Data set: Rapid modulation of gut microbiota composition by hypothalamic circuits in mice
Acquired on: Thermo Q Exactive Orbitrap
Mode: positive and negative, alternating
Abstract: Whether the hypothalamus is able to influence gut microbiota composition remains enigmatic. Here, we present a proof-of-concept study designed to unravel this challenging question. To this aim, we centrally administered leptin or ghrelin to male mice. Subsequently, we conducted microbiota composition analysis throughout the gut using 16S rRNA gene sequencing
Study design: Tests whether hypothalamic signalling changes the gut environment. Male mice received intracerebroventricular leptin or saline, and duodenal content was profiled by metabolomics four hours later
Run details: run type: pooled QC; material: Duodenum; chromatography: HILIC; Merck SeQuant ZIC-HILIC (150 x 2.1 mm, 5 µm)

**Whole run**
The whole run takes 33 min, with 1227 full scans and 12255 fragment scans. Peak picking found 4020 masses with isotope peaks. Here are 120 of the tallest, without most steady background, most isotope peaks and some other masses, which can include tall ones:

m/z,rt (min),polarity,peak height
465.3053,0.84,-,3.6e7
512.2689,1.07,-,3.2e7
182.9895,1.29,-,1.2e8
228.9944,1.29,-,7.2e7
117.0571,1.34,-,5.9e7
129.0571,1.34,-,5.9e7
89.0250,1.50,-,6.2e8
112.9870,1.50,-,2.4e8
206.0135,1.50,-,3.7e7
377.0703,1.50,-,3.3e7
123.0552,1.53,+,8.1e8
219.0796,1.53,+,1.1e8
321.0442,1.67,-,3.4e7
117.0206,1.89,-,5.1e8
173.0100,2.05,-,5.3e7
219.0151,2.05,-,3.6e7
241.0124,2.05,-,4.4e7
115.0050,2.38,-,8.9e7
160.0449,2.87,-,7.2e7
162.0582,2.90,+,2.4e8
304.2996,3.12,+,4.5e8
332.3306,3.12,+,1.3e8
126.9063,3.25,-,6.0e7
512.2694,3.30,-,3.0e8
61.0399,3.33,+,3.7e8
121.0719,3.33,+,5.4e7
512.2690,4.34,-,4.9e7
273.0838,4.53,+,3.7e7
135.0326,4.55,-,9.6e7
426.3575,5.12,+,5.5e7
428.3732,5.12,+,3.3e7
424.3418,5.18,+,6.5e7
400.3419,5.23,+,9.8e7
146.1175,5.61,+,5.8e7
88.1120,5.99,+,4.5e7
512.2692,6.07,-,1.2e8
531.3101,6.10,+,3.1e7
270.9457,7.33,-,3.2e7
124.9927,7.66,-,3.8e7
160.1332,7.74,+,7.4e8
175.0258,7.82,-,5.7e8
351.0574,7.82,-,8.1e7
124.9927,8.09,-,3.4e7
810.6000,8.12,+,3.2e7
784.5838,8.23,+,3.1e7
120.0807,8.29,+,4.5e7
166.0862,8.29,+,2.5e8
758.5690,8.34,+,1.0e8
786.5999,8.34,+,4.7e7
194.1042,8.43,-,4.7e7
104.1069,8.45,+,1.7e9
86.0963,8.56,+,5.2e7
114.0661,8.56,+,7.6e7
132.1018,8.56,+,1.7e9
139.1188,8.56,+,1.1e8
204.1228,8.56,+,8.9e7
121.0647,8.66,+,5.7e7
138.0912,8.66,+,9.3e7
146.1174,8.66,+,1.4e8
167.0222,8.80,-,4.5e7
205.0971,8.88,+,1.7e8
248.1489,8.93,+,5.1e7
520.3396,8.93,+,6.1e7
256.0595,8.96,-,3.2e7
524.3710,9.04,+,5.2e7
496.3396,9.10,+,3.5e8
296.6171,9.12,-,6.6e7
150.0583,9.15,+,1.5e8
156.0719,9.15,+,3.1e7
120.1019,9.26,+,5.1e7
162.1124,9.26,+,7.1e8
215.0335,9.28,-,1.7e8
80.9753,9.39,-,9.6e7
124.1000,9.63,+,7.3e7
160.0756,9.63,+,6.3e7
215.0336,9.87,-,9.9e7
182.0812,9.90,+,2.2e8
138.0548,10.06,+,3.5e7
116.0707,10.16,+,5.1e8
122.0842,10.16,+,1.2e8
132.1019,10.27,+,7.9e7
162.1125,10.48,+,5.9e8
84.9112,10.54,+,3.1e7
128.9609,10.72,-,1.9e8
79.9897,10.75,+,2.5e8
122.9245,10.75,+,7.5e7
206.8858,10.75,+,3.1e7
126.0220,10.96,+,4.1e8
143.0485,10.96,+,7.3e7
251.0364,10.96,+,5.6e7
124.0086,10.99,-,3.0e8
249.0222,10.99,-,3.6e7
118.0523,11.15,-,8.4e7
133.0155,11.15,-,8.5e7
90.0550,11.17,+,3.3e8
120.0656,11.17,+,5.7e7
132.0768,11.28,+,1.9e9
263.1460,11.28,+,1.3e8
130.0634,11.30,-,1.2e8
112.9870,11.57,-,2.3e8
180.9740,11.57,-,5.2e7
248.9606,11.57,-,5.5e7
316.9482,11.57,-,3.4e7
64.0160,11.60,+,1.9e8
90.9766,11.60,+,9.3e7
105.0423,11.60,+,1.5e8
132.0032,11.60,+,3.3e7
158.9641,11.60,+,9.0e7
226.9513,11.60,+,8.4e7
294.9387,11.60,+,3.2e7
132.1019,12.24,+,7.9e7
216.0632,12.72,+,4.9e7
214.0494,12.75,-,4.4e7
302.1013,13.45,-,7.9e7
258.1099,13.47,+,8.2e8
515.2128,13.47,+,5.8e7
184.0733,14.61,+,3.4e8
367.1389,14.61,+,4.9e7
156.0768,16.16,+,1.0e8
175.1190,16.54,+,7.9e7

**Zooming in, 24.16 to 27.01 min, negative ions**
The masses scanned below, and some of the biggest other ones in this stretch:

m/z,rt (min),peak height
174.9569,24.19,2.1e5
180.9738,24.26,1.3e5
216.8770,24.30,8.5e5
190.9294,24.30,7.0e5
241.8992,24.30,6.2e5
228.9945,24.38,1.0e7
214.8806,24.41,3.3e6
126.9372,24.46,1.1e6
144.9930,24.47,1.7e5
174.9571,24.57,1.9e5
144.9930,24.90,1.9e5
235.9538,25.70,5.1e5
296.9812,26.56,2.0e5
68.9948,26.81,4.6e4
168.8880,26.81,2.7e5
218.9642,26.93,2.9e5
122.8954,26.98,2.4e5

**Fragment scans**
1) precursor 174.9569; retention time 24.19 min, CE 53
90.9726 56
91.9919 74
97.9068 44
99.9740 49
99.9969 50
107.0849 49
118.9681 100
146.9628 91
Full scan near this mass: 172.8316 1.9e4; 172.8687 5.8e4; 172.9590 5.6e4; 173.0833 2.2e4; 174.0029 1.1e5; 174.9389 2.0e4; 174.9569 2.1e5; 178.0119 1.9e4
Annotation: Likely inorganic or metal-containing ion.

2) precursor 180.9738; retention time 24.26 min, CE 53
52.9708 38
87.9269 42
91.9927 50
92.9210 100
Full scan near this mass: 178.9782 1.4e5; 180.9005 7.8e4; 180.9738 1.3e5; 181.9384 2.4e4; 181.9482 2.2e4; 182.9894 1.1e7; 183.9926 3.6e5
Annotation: Likely inorganic or metal-containing ion.

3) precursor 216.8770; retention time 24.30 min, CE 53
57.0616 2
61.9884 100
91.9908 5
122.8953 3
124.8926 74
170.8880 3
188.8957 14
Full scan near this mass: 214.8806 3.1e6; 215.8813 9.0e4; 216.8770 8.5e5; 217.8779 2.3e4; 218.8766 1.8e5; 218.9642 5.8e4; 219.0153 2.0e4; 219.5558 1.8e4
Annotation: Likely inorganic or metal-containing ion.

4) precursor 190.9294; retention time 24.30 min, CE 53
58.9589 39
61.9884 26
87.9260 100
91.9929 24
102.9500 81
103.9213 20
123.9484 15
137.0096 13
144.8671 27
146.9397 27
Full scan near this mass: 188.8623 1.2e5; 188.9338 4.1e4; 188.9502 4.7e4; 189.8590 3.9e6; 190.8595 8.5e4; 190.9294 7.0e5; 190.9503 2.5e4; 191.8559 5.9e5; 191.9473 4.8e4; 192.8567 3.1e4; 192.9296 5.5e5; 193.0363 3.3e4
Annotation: Likely inorganic or metal-containing ion.

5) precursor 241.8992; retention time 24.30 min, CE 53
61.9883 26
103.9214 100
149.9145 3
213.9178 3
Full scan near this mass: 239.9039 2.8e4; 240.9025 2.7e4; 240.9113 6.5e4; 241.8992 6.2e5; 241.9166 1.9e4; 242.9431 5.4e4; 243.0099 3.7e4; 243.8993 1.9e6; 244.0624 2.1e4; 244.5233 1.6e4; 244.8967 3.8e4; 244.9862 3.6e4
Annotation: Likely inorganic or metal-containing ion.

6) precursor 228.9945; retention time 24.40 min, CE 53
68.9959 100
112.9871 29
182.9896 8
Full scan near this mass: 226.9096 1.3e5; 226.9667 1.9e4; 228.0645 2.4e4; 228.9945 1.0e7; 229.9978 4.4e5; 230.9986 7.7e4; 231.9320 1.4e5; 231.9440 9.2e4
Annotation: Best ion formula, uncertain: C4H3F6O4-.
Peaks:
  182.9896 = C3HF6O2-
  68.9959 = CF3-

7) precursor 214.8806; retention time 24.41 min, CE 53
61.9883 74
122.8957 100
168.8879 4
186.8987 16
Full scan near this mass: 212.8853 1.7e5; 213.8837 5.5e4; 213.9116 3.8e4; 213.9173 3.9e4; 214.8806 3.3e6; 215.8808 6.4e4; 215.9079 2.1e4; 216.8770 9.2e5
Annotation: Likely inorganic or metal-containing ion.

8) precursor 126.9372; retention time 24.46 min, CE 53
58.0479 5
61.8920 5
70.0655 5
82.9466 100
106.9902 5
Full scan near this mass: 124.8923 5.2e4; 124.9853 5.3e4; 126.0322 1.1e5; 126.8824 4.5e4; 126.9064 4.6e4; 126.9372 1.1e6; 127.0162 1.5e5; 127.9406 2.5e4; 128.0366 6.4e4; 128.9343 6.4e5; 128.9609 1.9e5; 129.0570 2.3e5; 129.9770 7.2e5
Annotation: Likely inorganic or metal-containing ion.

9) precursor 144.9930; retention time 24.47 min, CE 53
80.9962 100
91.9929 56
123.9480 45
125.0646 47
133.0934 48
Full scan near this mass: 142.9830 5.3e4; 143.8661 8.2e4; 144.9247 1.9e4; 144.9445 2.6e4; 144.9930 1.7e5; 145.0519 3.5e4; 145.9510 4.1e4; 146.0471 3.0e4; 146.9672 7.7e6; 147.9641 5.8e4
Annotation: Best ion formula, uncertain: C8HO3-. Some main peaks are unassigned, so the spectrum may be mixed.

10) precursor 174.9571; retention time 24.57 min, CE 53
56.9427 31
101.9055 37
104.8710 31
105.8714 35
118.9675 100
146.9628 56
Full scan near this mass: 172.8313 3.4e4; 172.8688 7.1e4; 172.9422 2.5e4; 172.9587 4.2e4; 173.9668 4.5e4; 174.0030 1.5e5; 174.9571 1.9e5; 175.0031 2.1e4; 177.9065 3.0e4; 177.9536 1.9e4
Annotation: Likely inorganic or metal-containing ion.

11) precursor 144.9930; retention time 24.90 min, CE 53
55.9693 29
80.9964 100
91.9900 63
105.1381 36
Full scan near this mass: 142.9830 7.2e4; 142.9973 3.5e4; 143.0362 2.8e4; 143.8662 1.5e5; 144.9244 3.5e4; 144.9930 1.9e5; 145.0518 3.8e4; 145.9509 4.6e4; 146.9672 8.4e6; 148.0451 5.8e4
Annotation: Best ion formula, uncertain: C8HO3-. Some main peaks are unassigned, so the spectrum may be mixed.

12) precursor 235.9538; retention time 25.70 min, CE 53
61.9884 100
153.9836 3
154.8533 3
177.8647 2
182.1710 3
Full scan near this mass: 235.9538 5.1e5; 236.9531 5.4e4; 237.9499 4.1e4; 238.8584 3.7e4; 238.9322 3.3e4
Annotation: Formula candidates: C5H3ClN3O4S- 0.09. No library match.

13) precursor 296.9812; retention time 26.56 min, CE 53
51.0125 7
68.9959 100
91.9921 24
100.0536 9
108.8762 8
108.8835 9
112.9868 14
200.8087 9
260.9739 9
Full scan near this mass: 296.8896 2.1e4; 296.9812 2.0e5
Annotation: Best ion formula, uncertain: C5H4F6NaO6-. Another ion of the same compound would help confirm this.

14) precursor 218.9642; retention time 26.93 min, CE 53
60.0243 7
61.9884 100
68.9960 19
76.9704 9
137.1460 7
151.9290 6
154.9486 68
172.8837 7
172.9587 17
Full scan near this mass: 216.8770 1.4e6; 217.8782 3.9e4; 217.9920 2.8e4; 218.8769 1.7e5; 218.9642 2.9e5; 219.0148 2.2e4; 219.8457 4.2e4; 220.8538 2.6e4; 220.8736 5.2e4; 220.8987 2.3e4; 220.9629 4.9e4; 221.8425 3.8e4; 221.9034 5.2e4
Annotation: Best ion formula, uncertain: C3H7O7S2-. This scan alone may not settle the call. Some main peaks are unassigned, so the spectrum may be mixed.

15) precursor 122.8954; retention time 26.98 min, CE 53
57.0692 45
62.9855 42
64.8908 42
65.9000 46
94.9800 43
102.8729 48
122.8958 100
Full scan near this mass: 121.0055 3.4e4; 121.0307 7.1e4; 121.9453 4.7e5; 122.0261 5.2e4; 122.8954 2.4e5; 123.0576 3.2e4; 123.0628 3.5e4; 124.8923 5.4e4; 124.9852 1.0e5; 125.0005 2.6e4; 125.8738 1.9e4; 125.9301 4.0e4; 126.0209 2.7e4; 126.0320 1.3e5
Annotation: Likely inorganic or metal-containing ion.

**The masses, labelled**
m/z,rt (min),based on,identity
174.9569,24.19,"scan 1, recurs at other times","probably an inorganic or metal-containing ion (perhaps background, or a peak's tail)"
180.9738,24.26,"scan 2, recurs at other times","probably an inorganic or metal-containing ion (perhaps background, or a peak's tail)"
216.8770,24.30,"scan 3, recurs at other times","probably an inorganic or metal-containing ion (perhaps background, or a peak's tail)"
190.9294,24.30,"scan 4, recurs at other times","probably an inorganic or metal-containing ion (perhaps background, or a peak's tail)"
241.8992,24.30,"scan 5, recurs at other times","probably an inorganic or metal-containing ion (perhaps background, or a peak's tail)"
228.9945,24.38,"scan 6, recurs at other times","tentatively C4H3F6O4- (perhaps background, or a peak's tail)"
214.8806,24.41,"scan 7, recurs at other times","probably an inorganic or metal-containing ion (perhaps background, or a peak's tail)"
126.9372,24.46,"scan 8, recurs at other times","probably an inorganic or metal-containing ion (perhaps background, or a peak's tail)"
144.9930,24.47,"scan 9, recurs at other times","tentatively C8HO3- (the spectrum may be mixed) (perhaps background, or a peak's tail)"
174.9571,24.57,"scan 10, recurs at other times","probably an inorganic or metal-containing ion (perhaps background, or a peak's tail)"
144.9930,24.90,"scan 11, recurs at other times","tentatively C8HO3- (the spectrum may be mixed) (perhaps background, or a peak's tail)"
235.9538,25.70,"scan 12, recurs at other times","not assigned (perhaps background, or a peak's tail)"
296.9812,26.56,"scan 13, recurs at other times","tentatively C5H4F6NaO6- (perhaps background, or a peak's tail)"
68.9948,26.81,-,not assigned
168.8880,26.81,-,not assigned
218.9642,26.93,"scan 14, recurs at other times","tentatively C3H7O7S2- (the spectrum may be mixed) (perhaps background, or a peak's tail)"
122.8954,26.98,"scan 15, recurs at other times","probably an inorganic or metal-containing ion (perhaps background, or a peak's tail)"